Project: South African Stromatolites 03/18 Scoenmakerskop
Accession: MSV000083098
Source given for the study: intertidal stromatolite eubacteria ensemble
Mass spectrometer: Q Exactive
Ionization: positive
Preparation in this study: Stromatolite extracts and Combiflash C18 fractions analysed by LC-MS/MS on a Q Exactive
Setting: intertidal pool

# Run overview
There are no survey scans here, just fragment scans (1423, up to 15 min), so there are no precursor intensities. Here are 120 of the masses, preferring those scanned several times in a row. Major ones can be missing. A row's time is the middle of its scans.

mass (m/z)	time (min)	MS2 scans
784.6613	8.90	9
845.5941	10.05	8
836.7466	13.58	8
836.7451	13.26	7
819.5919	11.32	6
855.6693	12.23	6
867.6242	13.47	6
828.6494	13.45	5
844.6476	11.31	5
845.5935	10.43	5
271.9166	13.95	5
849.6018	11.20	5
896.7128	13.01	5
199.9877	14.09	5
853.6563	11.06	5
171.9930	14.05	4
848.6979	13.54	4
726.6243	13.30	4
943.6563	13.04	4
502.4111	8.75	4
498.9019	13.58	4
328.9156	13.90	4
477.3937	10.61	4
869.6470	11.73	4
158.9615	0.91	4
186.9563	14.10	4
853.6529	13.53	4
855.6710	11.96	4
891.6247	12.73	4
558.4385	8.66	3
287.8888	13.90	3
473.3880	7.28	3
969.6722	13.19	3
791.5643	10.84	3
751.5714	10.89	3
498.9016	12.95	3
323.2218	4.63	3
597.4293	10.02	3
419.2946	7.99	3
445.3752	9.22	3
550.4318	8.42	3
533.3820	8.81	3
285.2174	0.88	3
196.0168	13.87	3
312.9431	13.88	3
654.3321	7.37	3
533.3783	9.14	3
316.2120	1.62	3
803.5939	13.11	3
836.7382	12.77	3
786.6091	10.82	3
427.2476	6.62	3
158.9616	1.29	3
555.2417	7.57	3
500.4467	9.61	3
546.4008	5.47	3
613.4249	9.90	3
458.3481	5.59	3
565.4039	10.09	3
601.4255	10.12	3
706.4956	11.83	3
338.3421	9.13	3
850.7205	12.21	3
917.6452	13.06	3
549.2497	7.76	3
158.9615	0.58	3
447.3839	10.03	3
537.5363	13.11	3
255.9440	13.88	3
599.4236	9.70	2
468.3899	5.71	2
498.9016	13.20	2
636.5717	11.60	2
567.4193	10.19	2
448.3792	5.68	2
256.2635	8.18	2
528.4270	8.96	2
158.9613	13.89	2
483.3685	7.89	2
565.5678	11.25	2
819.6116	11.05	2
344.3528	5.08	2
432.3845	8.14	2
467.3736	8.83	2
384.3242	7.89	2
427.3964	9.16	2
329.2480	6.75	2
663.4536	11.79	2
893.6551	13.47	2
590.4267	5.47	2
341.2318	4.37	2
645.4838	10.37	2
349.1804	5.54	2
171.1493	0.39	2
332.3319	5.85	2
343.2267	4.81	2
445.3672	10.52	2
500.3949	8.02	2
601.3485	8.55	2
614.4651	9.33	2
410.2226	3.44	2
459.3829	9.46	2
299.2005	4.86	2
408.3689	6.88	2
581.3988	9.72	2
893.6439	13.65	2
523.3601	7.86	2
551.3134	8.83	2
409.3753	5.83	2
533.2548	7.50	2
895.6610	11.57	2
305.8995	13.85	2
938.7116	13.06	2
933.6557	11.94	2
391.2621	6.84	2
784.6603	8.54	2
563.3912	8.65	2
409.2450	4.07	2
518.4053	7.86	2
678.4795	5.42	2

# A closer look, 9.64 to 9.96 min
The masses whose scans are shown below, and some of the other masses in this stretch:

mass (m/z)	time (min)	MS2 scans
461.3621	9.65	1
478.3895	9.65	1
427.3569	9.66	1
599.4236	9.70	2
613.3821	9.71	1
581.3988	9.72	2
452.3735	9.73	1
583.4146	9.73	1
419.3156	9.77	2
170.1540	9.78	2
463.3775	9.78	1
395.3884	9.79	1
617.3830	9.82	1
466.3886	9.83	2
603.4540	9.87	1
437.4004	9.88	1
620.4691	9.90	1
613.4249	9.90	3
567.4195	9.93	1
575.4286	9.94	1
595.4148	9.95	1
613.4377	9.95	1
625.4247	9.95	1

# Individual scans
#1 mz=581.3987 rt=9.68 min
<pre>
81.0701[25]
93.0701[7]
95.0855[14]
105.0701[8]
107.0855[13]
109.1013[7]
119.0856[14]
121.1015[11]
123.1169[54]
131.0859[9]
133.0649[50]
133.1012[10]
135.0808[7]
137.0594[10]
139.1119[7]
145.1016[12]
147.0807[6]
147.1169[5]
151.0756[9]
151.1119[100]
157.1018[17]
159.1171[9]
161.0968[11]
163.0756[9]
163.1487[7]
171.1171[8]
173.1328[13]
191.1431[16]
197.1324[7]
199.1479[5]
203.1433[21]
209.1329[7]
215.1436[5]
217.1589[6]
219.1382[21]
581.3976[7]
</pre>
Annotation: Likely formula C40H52O3 ([M+H]+, ion C40H53O3+). Class: Prenol lipids. This scan alone may not settle the call.
Annotated peaks: 81.0701: C6H9+ | 93.0701: C7H9+ | 95.0855: C7H11+ | 105.0701: C8H9+ | 107.0855: C8H11+ | 109.1013: C8H13+ | 119.0856: C9H11+ | 121.1015: C9H13+ | 123.1169: C9H15+ | 131.0859: C10H11+ | 133.0649: C9H9O+ | 133.1012: C10H13+ | 135.0808: C9H11O+ | 137.0594: C8H9O2+ | 139.1119: C9H15O+ | 145.1016: C11H13+ | 147.0807: C10H11O+ | 147.1169: C11H15+ | 151.0756: C9H11O2+ | 151.1119: C10H15O+ | 157.1018: C12H13+ | 159.1171: C12H15+ | 161.0968: C11H13O+ | 163.0756: C10H11O2+ | 163.1487: C12H19+ | 171.1171: C13H15+ | 173.1328: C13H17+ | 191.1431: C13H19O+ | 197.1324: C15H17+ | 199.1479: C15H19+ | 203.1433: C14H19O+ | 209.1329: C16H17+ | 215.1436: C15H19O+ | 217.1589: C15H21O+ | 219.1382: C14H19O2+ | 581.3976: C40H53O3+ (precursor)
Possible structures for C40H52O3 [M+H]+ (probability): Phoenicoxanthin, CC(C=CC=C(C)C=CC1=C(C)C(=O)CCC1(C)C)=CC=CC=C(C)C=CC=C(C)C=CC1=C(C)C(=O)C(O)CC1(C)C 0.12 | something else 0.88

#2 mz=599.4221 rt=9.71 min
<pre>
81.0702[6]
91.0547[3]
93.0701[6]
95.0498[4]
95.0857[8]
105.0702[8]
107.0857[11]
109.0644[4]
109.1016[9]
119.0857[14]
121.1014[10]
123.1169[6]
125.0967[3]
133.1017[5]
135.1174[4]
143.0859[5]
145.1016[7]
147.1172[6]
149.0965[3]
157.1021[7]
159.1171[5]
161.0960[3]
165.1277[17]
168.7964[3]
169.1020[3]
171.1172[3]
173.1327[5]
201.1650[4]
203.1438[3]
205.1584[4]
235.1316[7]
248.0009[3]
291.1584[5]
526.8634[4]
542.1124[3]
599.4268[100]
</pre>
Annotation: By mass alone: 173.1327 C13H17+, 171.1172 C13H15+, 169.1020 C13H13+, 165.1277 C11H17O+, 159.1171 C12H15+, 157.1021 C12H13+, 149.0965 C10H13O+, 147.1172 C11H15+, 145.1016 C11H13+, 143.0859 C11H11+, 135.1174 C10H15+, 133.1017 C10H13+, 125.0967 C8H13O+, 123.1169 C9H15+, 121.1014 C9H13+, 119.0857 C9H11+, 109.1016 C8H13+, 107.0857 C8H11+, 105.0702 C8H9+, 95.0857 C7H11+, 95.0498 C6H7O+, 93.0701 C7H9+, 91.0547 C7H7+, 81.0702 C6H9+. Possible markers: 91.0547 (benzyl or tropylium).

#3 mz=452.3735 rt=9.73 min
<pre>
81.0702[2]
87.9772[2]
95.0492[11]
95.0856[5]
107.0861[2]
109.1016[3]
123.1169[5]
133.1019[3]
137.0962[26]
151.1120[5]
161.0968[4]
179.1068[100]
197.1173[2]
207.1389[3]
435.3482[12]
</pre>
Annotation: Best ion formula, uncertain: C27H50NO4+.
Annotated peaks: 95.0492: C6H7O+ | 95.0856: C7H11+ | 123.1169: C9H15+ | 137.0962: C9H13O+ | 151.1120: C10H15O+ | 179.1068: C11H15O2+ | 435.3482: C27H47O4+ loss of NH3

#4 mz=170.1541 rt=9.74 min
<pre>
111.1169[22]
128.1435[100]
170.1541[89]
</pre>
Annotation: Likely formula C10H19NO ([M+H]+, ion C10H20NO+).
Annotated peaks: 111.1169: C8H15+ loss of C2H5NO | 128.1435: C8H18N+ loss of C2H2O | 170.1541: C10H20NO+ (precursor)

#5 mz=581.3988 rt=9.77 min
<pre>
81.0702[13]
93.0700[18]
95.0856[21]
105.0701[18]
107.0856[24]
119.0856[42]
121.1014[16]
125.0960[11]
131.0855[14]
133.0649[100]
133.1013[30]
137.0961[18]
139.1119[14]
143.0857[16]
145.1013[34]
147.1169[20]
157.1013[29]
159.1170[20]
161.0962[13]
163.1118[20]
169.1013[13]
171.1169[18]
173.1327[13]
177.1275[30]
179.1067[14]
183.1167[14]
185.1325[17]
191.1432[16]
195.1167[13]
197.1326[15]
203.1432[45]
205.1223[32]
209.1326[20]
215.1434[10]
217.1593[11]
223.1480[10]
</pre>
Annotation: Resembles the [M+H]+ spectrum of Canthaxanthin (Euglenanone) (CC(C=CC=C(C)C=CC1=C(C)C(=O)CCC1(C)C)=CC=CC=C(C)C=CC=C(C)C=CC1=C(C)C(=O)CCC1(C)C, m/z 565.4040); the precursor differs by +O. Formula C40H52O3, [M+H]+. Probably an extra oxygen (hydroxylated or oxidized form); the site is not known. The formula is firmer than the structure.
Annotated peaks: 81.0702: C6H9+ | 93.0700: C7H9+ | 95.0856: C7H11+ | 105.0701: C8H9+ | 107.0856: C8H11+ | 119.0856: C9H11+ | 121.1014: C9H13+ | 125.0960: C8H13O+ | 131.0855: C10H11+ | 133.0649: C9H9O+ | 133.1013: C10H13+ | 137.0961: C9H13O+ | 139.1119: C9H15O+ | 143.0857: C11H11+ | 145.1013: C11H13+ | 147.1169: C11H15+ | 157.1013: C12H13+ | 159.1170: C12H15+ | 161.0962: C11H13O+ | 163.1118: C11H15O+ | 169.1013: C13H13+ | 171.1169: C13H15+ | 173.1327: C13H17+ | 179.1067: C11H15O2+ | 183.1167: C14H15+ | 185.1325: C14H17+ | 191.1432: C13H19O+ | 195.1167: C15H15+ | 197.1326: C15H17+ | 203.1432: C14H19O+ | 209.1326: C16H17+ | 215.1434: C15H19O+ | 223.1480: C17H19+

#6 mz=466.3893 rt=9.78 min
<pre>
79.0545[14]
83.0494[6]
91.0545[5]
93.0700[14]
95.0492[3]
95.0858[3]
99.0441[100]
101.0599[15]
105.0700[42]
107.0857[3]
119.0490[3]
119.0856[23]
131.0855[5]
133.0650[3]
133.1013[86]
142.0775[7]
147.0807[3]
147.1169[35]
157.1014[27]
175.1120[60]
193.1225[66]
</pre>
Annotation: Composition C28H52NO4+; not identified further.
Annotated peaks: 79.0545: C6H7+ | 83.0494: C5H7O+ | 91.0545: C7H7+ | 93.0700: C7H9+ | 99.0441: C5H7O2+ | 101.0599: C5H9O2+ | 105.0700: C8H9+ | 119.0856: C9H11+ | 131.0855: C10H11+ | 133.1013: C10H13+ | 147.1169: C11H15+ | 157.1014: C12H13+ | 175.1120: C12H15O+ | 193.1225: C12H17O2+

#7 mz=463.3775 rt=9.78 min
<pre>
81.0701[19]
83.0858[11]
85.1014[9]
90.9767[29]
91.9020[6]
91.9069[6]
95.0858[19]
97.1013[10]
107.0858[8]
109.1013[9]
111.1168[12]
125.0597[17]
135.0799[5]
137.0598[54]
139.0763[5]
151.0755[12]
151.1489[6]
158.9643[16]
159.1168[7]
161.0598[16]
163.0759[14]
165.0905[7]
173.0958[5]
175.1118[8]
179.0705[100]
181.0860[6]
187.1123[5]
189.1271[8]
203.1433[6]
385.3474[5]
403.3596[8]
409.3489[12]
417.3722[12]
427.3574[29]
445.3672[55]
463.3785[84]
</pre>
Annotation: Likely formula C29H50O4 ([M+H]+, ion C29H51O4+).
Annotated peaks: 81.0701: C6H9+ | 83.0858: C6H11+ | 85.1014: C6H13+ | 95.0858: C7H11+ | 97.1013: C7H13+ | 107.0858: C8H11+ | 109.1013: C8H13+ | 111.1168: C8H15+ | 125.0597: C7H9O2+ | 135.0799: C9H11O+ | 137.0598: C8H9O2+ | 139.0763: C8H11O2+ | 151.0755: C9H11O2+ | 151.1489: C11H19+ | 159.1168: C12H15+ | 161.0598: C10H9O2+ | 163.0759: C10H11O2+ | 165.0905: C10H13O2+ | 173.0958: C12H13O+ | 175.1118: C12H15O+ | 179.0705: C10H11O3+ | 181.0860: C10H13O3+ | 187.1123: C13H15O+ | 189.1271: C13H17O+ | 203.1433: C14H19O+ | 385.3474: C27H45O+ loss of C2H6O3 | 417.3722: C28H49O2+ loss of CH2O2 | 427.3574: C29H47O2+ loss of 2 H2O | 445.3672: C29H49O3+ loss of H2O | 463.3785: C29H51O4+ (precursor)
Possible structures for C29H50O4 [M+H]+ (probability): Alpha-Tocospiro A, CC(=O)C1(O)C(C)=C(C)C(=O)C12CCC(C)(CCCC(C)CCCC(C)CCCC(C)C)O2 0.30 | CC(=O)C12OC(C)(CCCC(C)CCCC(C)CCCC(C)C)CCC1(O)C(=O)C(C)=C2C 0.17 | CC1=C2CCC(C)(CCCC(C)CCCC(C)CCCC(C)C)OC23OC3(C)C(C)(O)C1=O 0.11 | CC1=C(CCC(C)(O)CCCC(C)CCCC(C)CCCC(C)C)C(=O)C2(C)OC2(C)C1=O 0.06 | CC1=C(C)C(=O)C2(CCC(C)(O)CCCC(C)CCCC(C)CCCC(C)C)OC2(C)C1=O 0.04 | something else 0.32

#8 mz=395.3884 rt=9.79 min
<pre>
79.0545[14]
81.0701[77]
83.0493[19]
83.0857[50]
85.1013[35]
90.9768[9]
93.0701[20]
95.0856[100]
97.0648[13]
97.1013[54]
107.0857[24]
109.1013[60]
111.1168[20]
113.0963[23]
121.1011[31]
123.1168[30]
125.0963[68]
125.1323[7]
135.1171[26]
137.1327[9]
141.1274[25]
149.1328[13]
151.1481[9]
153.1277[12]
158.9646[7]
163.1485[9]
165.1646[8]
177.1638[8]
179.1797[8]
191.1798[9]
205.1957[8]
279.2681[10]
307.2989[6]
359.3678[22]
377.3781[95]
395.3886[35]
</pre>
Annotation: Composition C26H51O2+; not identified further.
Annotated peaks: 79.0545: C6H7+ | 81.0701: C6H9+ | 83.0493: C5H7O+ | 83.0857: C6H11+ | 85.1013: C6H13+ | 93.0701: C7H9+ | 95.0856: C7H11+ | 97.0648: C6H9O+ | 97.1013: C7H13+ | 107.0857: C8H11+ | 109.1013: C8H13+ | 111.1168: C8H15+ | 113.0963: C7H13O+ | 121.1011: C9H13+ | 123.1168: C9H15+ | 125.0963: C8H13O+ | 125.1323: C9H17+ | 135.1171: C10H15+ | 137.1327: C10H17+ | 141.1274: C9H17O+ | 149.1328: C11H17+ | 151.1481: C11H19+ | 153.1277: C10H17O+ | 163.1485: C12H19+ | 165.1646: C12H21+ | 177.1638: C13H21+ | 179.1797: C13H23+ | 191.1798: C14H23+ | 205.1957: C15H25+ | 279.2681: C19H35O+ | 307.2989: C21H39O+ loss of C5H12O | 359.3678: C26H47+ loss of 2 H2O | 377.3781: C26H49O+ loss of H2O | 395.3886: C26H51O2+ (precursor)

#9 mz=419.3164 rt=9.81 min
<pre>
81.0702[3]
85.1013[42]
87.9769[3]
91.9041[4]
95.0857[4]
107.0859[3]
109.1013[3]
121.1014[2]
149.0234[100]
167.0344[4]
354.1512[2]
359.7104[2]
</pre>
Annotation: [M+H]+ of C26H42O4; a weak lead is Diisononyl phthalate, CC(C)CCCCCCOC(=O)c1ccccc1C(=O)OCCCCCCC(C)C or something close to it. Class: Benzene and substituted derivatives.
Annotated peaks: 85.1013: C6H13+ | 95.0857: C7H11+ | 149.0234: C8H5O3+ | 167.0344: C8H7O4+

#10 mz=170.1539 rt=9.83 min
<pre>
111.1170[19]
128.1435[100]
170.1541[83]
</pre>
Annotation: Composition C10H20NO+; not identified further.
Annotated peaks: 111.1170: C8H15+ loss of C2H5NO | 128.1435: C8H18N+ loss of C2H2O | 170.1541: C10H20NO+ (precursor)

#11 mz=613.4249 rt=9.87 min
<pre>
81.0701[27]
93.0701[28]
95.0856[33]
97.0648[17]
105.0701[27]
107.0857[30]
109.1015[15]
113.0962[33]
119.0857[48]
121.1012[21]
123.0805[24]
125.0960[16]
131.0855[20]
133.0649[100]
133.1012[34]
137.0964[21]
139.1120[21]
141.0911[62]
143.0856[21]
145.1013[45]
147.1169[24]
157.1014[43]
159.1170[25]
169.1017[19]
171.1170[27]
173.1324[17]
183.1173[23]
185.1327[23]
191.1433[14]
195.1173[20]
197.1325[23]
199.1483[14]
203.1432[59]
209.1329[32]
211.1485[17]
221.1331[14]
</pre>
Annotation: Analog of Astaxanthin (CC(C=CC=C(C)C=CC1C(C)C(=O)C(=O)CC1(C)C)=CC=CC=C(C)C=CC=C(C)C=CC1C(C)C(=O)C(=O)CC1(C)C); mass difference +16.0313, +CH4. So [M+H]+ of C41H56O4. The formula is firmer than the structure.
Annotated peaks: 81.0701: C6H9+ | 93.0701: C7H9+ | 95.0856: C7H11+ | 97.0648: C6H9O+ | 105.0701: C8H9+ | 107.0857: C8H11+ | 109.1015: C8H13+ | 113.0962: C7H13O+ | 119.0857: C9H11+ | 121.1012: C9H13+ | 125.0960: C8H13O+ | 131.0855: C10H11+ | 133.0649: C9H9O+ | 133.1012: C10H13+ | 137.0964: C9H13O+ | 143.0856: C11H11+ | 145.1013: C11H13+ | 147.1169: C11H15+ | 157.1014: C12H13+ | 159.1170: C12H15+ | 169.1017: C13H13+ | 171.1170: C13H15+ | 173.1324: C13H17+ | 183.1173: C14H15+ | 185.1327: C14H17+ | 195.1173: C15H15+ | 197.1325: C15H17+ | 199.1483: C15H19+ | 209.1329: C16H17+ | 211.1485: C16H19+ | 221.1331: C17H17+

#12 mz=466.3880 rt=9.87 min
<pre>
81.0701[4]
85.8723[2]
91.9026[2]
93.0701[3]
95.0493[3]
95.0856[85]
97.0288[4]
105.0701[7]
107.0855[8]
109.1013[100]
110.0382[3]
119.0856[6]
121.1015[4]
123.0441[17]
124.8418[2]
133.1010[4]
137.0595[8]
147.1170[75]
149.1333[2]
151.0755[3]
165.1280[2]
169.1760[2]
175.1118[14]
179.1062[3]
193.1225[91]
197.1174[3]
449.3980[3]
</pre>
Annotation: Likely formula C28H48O4 ([M+NH4]+, ion C28H52NO4+). This scan alone may not settle the call.
Annotated peaks: 81.0701: C6H9+ | 95.0856: C7H11+ | 97.0288: C5H5O2+ | 105.0701: C8H9+ | 107.0855: C8H11+ | 109.1013: C8H13+ | 119.0856: C9H11+ | 121.1015: C9H13+ | 123.0441: C7H7O2+ | 133.1010: C10H13+ | 137.0595: C8H9O2+ | 147.1170: C11H15+ | 175.1118: C12H15O+ | 193.1225: C12H17O2+

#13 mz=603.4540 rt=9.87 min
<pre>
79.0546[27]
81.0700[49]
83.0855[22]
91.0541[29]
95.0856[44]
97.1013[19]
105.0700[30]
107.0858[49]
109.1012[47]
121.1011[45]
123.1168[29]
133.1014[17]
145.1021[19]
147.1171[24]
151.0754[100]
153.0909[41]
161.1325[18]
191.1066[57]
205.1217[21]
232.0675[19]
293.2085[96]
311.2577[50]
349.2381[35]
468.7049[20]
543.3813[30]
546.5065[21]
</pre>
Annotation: By mass alone: 161.1325 C12H17+, 147.1171 C11H15+, 145.1021 C11H13+, 133.1014 C10H13+, 123.1168 C9H15+, 121.1011 C9H13+, 109.1012 C8H13+, 107.0858 C8H11+, 105.0700 C8H9+, 97.1013 C7H13+, 95.0856 C7H11+, 91.0541 C7H7+, 83.0855 C6H11+, 81.0700 C6H9+, 79.0546 C6H7+. Possible markers: 91.0541 (benzyl or tropylium).

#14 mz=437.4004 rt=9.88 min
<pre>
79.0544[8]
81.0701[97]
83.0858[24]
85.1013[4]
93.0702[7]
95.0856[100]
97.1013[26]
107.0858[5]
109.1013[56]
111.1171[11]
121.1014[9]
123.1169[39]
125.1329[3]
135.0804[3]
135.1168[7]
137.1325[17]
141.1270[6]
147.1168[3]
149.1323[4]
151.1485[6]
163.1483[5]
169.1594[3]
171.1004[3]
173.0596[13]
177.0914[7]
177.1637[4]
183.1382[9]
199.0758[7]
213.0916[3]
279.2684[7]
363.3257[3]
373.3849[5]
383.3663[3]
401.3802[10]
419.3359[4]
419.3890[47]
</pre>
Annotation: Composition C28H53O3+; not identified further.
Annotated peaks: 79.0544: C6H7+ | 81.0701: C6H9+ | 83.0858: C6H11+ | 85.1013: C6H13+ | 93.0702: C7H9+ | 95.0856: C7H11+ | 97.1013: C7H13+ | 107.0858: C8H11+ | 109.1013: C8H13+ | 111.1171: C8H15+ | 121.1014: C9H13+ | 123.1169: C9H15+ | 135.1168: C10H15+ | 137.1325: C10H17+ | 141.1270: C9H17O+ | 151.1485: C11H19+ | 163.1483: C12H19+ | 183.1382: C11H19O2+ | 279.2684: C19H35O+ | 373.3849: C27H49+ loss of CH2O2 + H2O | 419.3890: C28H51O2+ loss of H2O

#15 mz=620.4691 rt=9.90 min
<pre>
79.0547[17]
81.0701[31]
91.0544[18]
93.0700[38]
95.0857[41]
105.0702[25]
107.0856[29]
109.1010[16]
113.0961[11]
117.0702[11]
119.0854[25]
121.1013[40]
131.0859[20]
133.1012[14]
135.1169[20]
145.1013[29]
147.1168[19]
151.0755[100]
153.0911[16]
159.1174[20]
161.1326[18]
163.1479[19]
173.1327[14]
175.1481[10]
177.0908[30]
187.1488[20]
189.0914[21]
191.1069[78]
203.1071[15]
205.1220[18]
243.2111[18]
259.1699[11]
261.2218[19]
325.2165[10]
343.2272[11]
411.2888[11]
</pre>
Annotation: Ranked ion formulas (unconfirmed): C40H62NO4+ 0.36. By mass alone: 173.1327 C13H17+, 163.1479 C12H19+, 161.1326 C12H17+, 159.1174 C12H15+, 147.1168 C11H15+, 145.1013 C11H13+, 135.1169 C10H15+, 133.1012 C10H13+, 131.0859 C10H11+, 121.1013 C9H13+, 119.0854 C9H11+, 117.0702 C9H9+, 113.0961 C7H13O+, 109.1010 C8H13+, 107.0856 C8H11+, 105.0702 C8H9+, 95.0857 C7H11+, 93.0700 C7H9+, 91.0544 C7H7+, 81.0701 C6H9+, 79.0547 C6H7+. Possible markers: 91.0544 (benzyl or tropylium).

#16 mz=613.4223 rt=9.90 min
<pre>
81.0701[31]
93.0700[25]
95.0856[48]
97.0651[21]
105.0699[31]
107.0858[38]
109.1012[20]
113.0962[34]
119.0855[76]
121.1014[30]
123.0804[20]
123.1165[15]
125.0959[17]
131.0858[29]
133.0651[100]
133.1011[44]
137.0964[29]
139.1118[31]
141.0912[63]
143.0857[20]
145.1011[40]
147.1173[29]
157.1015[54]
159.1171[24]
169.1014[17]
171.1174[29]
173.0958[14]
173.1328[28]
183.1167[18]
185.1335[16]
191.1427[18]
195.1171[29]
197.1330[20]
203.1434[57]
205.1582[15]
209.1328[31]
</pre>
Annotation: Best ion formula, uncertain: C41H57O4+. Class: Prenol lipids.
Annotated peaks: 81.0701: C6H9+ | 93.0700: C7H9+ | 95.0856: C7H11+ | 97.0651: C6H9O+ | 105.0699: C8H9+ | 107.0858: C8H11+ | 109.1012: C8H13+ | 113.0962: C7H13O+ | 119.0855: C9H11+ | 121.1014: C9H13+ | 123.0804: C8H11O+ | 123.1165: C9H15+ | 125.0959: C8H13O+ | 131.0858: C10H11+ | 133.0651: C9H9O+ | 133.1011: C10H13+ | 137.0964: C9H13O+ | 139.1118: C9H15O+ | 141.0912: C8H13O2+ | 143.0857: C11H11+ | 145.1011: C11H13+ | 147.1173: C11H15+ | 157.1015: C12H13+ | 159.1171: C12H15+ | 169.1014: C13H13+ | 171.1174: C13H15+ | 173.0958: C12H13O+ | 173.1328: C13H17+ | 183.1167: C14H15+ | 185.1335: C14H17+ | 191.1427: C13H19O+ | 195.1171: C15H15+ | 197.1330: C15H17+ | 203.1434: C14H19O+ | 205.1582: C14H21O+ | 209.1328: C16H17+

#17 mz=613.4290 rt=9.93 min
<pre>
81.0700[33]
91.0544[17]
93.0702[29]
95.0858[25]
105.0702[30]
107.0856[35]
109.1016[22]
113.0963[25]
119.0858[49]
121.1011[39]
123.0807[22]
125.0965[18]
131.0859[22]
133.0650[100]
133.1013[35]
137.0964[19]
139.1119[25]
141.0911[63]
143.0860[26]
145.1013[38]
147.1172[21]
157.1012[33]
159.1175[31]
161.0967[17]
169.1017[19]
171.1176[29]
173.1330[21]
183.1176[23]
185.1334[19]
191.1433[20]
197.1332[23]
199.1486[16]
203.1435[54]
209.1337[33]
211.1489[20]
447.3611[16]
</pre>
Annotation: Best ion formula, uncertain: C41H57O4+.
Annotated peaks: 81.0700: C6H9+ | 91.0544: C7H7+ | 93.0702: C7H9+ | 95.0858: C7H11+ | 105.0702: C8H9+ | 107.0856: C8H11+ | 109.1016: C8H13+ | 113.0963: C7H13O+ | 119.0858: C9H11+ | 121.1011: C9H13+ | 123.0807: C8H11O+ | 125.0965: C8H13O+ | 131.0859: C10H11+ | 133.0650: C9H9O+ | 133.1013: C10H13+ | 137.0964: C9H13O+ | 139.1119: C9H15O+ | 141.0911: C8H13O2+ | 143.0860: C11H11+ | 145.1013: C11H13+ | 147.1172: C11H15+ | 157.1012: C12H13+ | 159.1175: C12H15+ | 161.0967: C11H13O+ | 169.1017: C13H13+ | 171.1176: C13H15+ | 173.1330: C13H17+ | 183.1176: C14H15+ | 185.1334: C14H17+ | 191.1433: C13H19O+ | 197.1332: C15H17+ | 199.1486: C15H19+ | 203.1435: C14H19O+ | 209.1337: C16H17+ | 211.1489: C16H19+ | 447.3611: C32H47O+

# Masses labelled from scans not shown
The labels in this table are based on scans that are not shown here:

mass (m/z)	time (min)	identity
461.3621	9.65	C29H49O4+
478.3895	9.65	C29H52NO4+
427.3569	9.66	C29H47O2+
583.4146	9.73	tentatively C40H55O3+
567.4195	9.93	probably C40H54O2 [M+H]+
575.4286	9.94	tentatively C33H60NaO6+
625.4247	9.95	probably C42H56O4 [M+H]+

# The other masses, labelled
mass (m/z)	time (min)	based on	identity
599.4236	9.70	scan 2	no label
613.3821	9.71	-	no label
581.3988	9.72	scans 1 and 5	probably C40H52O3 [M+H]+
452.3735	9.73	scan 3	tentatively C27H50NO4+
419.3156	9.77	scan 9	tentatively Diisononyl phthalate or an isomer, C26H42O4 [M+H]+, usually a lab contaminant
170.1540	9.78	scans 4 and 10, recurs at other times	probably C10H19NO [M+H]+ (perhaps background, or a peak's tail)
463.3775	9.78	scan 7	probably C29H50O4 [M+H]+
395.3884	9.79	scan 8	C26H51O2+
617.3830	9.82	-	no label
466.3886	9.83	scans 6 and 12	probably C28H48O4 [M+NH4]+
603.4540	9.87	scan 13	no label
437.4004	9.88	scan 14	C28H53O3+
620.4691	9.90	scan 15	no label
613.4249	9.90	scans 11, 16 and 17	probably C41H56O4 [M+H]+
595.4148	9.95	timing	probably [M+H-H2O]+ of the molecule that gives 613.4249 (C41H56O4)
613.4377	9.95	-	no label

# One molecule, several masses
- At 9.90 min, 2 masses probably come from one molecule, C41H56O4: 613.4249 [M+H]+ and 595.4148 [M+H-H2O]+.